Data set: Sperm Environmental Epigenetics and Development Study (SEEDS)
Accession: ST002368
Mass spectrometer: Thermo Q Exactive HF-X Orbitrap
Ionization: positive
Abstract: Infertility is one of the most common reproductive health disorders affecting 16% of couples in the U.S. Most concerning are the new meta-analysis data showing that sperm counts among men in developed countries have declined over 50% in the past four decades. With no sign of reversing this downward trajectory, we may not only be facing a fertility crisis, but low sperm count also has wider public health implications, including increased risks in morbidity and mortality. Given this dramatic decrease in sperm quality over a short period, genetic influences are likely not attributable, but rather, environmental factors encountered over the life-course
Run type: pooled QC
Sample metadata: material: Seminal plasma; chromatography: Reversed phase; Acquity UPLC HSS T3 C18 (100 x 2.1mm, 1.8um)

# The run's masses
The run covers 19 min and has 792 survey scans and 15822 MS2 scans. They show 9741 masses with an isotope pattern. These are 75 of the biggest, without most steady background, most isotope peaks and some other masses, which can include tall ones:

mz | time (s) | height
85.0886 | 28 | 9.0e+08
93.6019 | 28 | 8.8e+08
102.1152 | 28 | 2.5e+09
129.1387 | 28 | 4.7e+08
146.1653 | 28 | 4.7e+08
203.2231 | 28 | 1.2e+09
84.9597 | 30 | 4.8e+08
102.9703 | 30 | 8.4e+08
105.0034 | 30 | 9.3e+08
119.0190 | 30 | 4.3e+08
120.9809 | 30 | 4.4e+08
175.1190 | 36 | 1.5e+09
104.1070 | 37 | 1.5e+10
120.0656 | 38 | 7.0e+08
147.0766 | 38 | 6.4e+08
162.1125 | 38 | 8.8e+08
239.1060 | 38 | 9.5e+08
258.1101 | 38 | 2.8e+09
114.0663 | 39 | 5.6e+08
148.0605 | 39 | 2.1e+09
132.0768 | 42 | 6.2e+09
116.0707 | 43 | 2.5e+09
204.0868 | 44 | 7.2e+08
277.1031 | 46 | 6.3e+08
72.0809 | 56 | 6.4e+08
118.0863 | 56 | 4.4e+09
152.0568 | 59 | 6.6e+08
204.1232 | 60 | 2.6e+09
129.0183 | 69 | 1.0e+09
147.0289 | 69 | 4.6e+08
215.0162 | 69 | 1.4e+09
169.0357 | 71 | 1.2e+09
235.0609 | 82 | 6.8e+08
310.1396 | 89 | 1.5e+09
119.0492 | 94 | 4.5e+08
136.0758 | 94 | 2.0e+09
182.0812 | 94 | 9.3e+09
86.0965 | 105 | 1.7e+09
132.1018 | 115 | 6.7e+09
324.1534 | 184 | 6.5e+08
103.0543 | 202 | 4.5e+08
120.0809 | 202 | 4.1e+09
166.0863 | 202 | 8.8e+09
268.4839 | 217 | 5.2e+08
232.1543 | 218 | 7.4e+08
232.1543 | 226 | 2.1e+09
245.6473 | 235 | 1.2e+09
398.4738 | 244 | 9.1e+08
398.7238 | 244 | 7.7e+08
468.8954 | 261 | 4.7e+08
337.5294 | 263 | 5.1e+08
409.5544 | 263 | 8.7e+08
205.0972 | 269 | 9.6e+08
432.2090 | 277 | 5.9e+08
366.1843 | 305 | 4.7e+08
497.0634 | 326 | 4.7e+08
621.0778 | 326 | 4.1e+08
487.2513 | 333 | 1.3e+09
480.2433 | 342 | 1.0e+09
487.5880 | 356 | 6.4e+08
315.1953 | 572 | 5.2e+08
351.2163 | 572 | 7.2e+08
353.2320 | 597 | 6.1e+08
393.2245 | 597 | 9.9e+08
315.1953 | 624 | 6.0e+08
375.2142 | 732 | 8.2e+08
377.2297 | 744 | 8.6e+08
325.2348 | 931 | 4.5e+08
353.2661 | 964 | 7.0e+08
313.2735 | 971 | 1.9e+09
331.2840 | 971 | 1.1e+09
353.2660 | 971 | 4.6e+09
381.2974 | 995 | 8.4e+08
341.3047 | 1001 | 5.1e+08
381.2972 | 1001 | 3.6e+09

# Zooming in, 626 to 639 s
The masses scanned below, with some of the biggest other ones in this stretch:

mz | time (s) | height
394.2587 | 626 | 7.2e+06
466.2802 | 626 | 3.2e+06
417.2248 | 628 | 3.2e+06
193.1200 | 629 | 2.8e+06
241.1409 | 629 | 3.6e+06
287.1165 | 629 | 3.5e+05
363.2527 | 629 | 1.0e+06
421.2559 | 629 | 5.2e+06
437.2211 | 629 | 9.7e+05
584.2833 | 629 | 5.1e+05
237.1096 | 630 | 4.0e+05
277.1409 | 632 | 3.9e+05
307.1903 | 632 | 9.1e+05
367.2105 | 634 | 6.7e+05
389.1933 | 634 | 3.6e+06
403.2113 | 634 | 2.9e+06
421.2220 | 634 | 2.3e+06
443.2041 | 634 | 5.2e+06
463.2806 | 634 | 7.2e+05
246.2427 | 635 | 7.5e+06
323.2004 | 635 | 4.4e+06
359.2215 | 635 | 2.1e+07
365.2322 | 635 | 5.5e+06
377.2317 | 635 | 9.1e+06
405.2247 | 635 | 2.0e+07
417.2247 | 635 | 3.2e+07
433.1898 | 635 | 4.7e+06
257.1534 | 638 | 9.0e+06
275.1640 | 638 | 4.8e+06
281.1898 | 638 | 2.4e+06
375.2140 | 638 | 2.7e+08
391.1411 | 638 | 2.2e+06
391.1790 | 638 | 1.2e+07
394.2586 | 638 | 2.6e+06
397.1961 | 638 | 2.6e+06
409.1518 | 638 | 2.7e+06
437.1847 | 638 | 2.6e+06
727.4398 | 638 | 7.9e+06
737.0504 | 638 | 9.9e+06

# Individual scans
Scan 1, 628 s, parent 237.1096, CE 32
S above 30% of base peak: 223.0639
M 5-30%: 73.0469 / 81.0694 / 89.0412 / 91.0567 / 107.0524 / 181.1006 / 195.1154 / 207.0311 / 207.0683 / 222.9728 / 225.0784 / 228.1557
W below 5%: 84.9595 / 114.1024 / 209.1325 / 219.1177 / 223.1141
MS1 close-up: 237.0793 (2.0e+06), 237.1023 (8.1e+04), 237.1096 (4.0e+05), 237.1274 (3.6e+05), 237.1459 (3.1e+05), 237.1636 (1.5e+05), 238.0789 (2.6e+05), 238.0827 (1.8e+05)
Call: Reads as siloxane background ion. The spectrum may be mixed.

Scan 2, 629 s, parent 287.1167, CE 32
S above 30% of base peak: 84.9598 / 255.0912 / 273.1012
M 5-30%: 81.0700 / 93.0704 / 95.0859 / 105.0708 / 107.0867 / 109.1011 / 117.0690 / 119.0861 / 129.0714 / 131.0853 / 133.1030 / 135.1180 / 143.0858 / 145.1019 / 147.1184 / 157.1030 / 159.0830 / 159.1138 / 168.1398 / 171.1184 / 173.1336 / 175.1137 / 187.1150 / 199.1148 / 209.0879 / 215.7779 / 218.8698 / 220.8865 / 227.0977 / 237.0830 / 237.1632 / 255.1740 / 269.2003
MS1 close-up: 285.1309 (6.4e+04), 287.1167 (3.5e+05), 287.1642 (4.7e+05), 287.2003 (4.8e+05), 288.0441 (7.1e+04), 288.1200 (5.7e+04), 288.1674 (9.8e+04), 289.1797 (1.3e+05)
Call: Precursor loses CH4O to 255.0912. Low-mass fragments fit 143.0858 C11H11+, 131.0853 C10H11+, 119.0861 C9H11+, 109.1011 C8H13+, 95.0859 C7H11+, 93.0704 C7H9+, 81.0700 C6H9+. Formula: undetermined. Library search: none. The spectrum may be mixed.

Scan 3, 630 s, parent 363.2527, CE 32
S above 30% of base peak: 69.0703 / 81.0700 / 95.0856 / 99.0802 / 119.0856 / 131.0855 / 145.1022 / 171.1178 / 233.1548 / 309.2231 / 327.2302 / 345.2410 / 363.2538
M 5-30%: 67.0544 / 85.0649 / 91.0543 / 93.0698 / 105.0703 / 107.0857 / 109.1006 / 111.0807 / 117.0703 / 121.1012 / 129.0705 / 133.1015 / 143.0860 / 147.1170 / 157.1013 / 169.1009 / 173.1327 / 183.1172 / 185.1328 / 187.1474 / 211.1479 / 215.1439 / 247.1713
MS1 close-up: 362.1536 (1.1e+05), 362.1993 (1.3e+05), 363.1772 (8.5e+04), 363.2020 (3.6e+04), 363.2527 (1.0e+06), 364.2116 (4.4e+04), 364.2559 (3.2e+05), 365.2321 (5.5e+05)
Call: Composition C22H35O4+; not identified further.
Peaks: 363.2538 = precursor; 215.1439 = C15H19O+; 187.1474 = C14H19+; 185.1328 = C14H17+; 183.1172 = C14H15+; 173.1327 = C13H17+; 171.1178 = C13H15+; 169.1009 = C13H13+; 157.1013 = C12H13+; 147.1170 = C11H15+; 145.1022 = C11H13+; 143.0860 = C11H11+; 133.1015 = C10H13+; 131.0855 = C10H11+; 129.0705 = C10H9+; 121.1012 = C9H13+; 119.0856 = C9H11+; 117.0703 = C9H9+; 111.0807 = C7H11O+; 109.1006 = C8H13+; 107.0857 = C8H11+; 105.0703 = C8H9+; 99.0802 = C6H11O+; 95.0856 = C7H11+; 93.0698 = C7H9+; 91.0543 = C7H7+; 85.0649 = C5H9O+; 81.0700 = C6H9+; 69.0703 = C5H9+; 67.0544 = C5H7+

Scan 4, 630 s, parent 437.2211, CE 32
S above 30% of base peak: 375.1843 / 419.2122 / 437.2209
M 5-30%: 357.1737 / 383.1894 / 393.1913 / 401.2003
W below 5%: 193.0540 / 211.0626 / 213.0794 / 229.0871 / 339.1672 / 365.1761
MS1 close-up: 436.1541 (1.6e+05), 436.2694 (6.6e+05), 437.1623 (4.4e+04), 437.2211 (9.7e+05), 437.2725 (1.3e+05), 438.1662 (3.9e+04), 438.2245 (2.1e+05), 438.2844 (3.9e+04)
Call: Precursor loses 2 H2O to 401.2003, 3 H2O to 383.1894. Formula: undetermined. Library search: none.

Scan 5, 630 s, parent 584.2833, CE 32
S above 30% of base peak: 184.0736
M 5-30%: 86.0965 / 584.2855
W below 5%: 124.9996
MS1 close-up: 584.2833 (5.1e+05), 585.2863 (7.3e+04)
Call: Formula candidates: C25H47NO12P+, score 0.74; C30H43NNaO9+, score 0.22. Under C25H47NO12P+: fragment formulas: 184.0736 C5H15NO4P+, 124.9996 C2H6O4P+, 86.0965 C5H12N+. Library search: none.

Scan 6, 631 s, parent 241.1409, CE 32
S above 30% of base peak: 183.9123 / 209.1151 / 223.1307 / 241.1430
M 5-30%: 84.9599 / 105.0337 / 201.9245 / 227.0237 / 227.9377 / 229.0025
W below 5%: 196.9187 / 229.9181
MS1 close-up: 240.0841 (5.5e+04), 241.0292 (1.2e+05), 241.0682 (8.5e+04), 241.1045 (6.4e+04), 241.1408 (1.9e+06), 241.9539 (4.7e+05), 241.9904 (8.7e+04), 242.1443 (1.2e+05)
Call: Ion formula probably C17H19O+. What was isolated is the M+2 isotope of that ion.

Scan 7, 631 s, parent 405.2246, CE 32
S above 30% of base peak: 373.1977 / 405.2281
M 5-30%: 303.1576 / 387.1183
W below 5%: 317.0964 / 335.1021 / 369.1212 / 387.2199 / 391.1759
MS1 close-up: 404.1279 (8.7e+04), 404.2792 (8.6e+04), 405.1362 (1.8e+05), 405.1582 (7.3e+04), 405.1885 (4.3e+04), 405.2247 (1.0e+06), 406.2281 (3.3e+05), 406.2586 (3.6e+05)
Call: Precursor loses CH4O to 373.1977. Formula: undetermined. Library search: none.

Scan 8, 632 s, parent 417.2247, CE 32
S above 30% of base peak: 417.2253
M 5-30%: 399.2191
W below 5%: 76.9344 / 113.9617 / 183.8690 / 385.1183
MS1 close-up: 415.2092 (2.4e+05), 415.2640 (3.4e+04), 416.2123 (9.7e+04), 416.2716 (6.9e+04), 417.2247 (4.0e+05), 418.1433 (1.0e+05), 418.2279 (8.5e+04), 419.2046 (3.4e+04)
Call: Ion formula probably C22H34NaO6+. A better scan would help confirm this.

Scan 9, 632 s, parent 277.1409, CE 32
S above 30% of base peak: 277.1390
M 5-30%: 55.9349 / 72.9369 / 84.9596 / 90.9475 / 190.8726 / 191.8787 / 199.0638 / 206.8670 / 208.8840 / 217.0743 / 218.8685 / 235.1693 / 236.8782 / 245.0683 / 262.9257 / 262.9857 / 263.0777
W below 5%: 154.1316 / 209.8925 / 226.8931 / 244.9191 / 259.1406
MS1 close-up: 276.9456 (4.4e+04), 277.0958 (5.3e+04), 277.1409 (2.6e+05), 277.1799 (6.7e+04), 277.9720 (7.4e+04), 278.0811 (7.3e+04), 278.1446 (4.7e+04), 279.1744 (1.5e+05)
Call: Reads as inorganic or metal-containing ion.

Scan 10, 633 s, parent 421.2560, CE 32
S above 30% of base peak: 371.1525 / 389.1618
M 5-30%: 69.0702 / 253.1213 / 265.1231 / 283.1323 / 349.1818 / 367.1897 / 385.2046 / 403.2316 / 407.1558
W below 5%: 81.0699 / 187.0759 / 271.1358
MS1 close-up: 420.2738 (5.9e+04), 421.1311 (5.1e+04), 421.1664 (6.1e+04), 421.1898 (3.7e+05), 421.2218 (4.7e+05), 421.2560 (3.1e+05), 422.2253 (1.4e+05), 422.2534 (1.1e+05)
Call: Ion formula probably C22H38NaO6+. A better scan would help confirm this. Some main peaks are unassigned, so the spectrum may be mixed. The spectrum may be mixed.

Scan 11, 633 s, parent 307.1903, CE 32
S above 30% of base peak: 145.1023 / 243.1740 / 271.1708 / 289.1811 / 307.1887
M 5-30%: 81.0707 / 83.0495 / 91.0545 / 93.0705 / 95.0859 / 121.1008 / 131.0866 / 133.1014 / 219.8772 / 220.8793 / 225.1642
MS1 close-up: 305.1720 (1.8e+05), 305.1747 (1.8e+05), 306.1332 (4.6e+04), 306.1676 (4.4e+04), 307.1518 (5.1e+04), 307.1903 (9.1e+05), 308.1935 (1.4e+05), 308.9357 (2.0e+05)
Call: Precursor loses H2O to 289.1811, CH2O2 + H2O to 243.1740. Low-mass fragments fit 133.1014 C10H13+, 121.1008 C9H13+, 95.0859 C7H11+, 93.0705 C7H9+, 91.0545 C7H7+, 83.0495 C5H7O+. Commonly read as 91.0545 (benzyl or tropylium), though other structures fit. Formula: undetermined. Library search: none.

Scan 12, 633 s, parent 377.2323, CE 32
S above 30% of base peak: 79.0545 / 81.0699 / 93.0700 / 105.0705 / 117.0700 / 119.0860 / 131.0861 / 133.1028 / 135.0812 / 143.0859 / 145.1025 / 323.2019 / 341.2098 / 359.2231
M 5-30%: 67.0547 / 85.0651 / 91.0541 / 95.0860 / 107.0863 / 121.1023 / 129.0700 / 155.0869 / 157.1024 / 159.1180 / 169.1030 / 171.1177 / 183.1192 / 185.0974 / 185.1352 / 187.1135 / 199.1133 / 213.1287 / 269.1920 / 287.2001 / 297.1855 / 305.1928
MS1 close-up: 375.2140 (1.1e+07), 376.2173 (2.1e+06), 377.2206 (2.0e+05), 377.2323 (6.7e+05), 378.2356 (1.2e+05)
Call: Precursor loses H2O to 359.2231, 3 H2O to 323.2019. Low-mass fragments fit 143.0859 C11H11+, 131.0861 C10H11+, 129.0700 C10H9+, 119.0860 C9H11+, 117.0700 C9H9+, 105.0705 C8H9+, 95.0860 C7H11+, 93.0700 C7H9+, 91.0541 C7H7+, 85.0651 C5H9O+, 81.0699 C6H9+, 79.0545 C6H7+, 67.0547 C5H7+. Commonly read as 91.0541 (benzyl or tropylium), though other structures fit. Formula: undetermined. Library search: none.

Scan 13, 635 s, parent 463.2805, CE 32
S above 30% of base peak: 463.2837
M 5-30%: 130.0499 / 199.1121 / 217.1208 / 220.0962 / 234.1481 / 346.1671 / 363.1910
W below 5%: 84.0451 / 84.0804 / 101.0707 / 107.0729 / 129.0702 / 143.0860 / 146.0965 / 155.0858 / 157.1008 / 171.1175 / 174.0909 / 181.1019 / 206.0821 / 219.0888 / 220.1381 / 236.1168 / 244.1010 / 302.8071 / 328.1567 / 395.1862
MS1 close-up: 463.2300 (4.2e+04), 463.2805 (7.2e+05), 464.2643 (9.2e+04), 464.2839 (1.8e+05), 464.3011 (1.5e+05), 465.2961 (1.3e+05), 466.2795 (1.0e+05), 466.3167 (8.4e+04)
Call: Low-mass fragments fit 171.1175 C13H15+, 157.1008 C12H13+, 155.0858 C12H11+, 146.0965 C10H12N+, 143.0860 C11H11+, 130.0499 C5H8NO3+, 129.0702 C10H9+, 101.0707 C4H9N2O+, 84.0804 C5H10N+, 84.0451 C4H6NO+. Commonly read as 84.0804 (lysine or pipecolate immonium), though other structures fit. Formula: undetermined. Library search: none.

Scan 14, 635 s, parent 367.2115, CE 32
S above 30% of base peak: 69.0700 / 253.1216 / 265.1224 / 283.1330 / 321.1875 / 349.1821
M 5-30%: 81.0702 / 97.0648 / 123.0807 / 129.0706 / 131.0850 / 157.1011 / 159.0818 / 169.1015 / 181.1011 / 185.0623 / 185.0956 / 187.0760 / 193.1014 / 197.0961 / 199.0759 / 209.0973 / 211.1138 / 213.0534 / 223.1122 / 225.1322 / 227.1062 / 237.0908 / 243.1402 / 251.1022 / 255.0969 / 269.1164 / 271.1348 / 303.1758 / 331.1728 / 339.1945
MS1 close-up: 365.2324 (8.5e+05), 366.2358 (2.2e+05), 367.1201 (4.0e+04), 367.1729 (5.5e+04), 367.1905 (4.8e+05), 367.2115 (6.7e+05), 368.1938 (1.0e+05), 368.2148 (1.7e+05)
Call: Ion formula probably C20H31O6+. Another ion of the same compound would help confirm this.

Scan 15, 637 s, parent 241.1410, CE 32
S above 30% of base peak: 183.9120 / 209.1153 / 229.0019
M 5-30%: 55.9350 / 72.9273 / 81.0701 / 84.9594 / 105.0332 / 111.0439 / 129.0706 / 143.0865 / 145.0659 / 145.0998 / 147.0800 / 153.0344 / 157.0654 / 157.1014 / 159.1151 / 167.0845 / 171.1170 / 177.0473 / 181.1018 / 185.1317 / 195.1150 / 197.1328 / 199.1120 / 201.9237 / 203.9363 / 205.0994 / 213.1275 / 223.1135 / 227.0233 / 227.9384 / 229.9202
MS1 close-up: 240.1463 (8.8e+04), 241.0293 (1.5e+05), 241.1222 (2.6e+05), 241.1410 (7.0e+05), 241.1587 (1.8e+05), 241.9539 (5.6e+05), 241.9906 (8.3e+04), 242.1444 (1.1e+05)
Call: Precursor loses CH4O to 209.1153. Formula: undetermined. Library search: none.

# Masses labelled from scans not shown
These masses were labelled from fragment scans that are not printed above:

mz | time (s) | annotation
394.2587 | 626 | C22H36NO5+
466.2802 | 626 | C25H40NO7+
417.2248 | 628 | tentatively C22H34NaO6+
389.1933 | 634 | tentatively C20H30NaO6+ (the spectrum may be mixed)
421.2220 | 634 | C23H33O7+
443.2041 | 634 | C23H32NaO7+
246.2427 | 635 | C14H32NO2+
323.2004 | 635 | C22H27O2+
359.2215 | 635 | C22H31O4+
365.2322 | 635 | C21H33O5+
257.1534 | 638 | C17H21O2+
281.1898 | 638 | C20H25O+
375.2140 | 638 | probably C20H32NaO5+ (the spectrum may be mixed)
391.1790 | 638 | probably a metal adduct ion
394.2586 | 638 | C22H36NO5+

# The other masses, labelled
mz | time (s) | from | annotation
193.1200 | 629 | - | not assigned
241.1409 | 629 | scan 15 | not assigned
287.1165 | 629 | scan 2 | not assigned
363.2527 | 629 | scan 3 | C22H35O4+
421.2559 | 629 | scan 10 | tentatively C22H38NaO6+ (the spectrum may be mixed)
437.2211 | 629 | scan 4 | not assigned
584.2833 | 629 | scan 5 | not assigned
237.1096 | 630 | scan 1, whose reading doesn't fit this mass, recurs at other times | not assigned (perhaps background, or a peak's tail)
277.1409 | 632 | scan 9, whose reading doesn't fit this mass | not assigned
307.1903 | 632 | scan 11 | not assigned
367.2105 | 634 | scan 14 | tentatively C20H31O6+
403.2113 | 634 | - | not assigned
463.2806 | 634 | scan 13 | not assigned
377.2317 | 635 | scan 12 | not assigned
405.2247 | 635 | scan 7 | not assigned
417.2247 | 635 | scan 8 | tentatively C22H34NaO6+
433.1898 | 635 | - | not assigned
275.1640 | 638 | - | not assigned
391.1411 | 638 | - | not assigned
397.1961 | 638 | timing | probably [M+2Na-H]+ of the molecule that gives 375.2140 (C20H32O5)
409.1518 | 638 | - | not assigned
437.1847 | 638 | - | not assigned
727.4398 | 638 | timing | probably [2M+Na]+ of the molecule that gives 375.2140 (C20H32O5)
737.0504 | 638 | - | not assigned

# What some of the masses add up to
- At 638 s, 3 masses probably come from one molecule, C20H32O5: 375.2140 [M+Na]+, 397.1961 [M+2Na-H]+ and 727.4398 [2M+Na]+.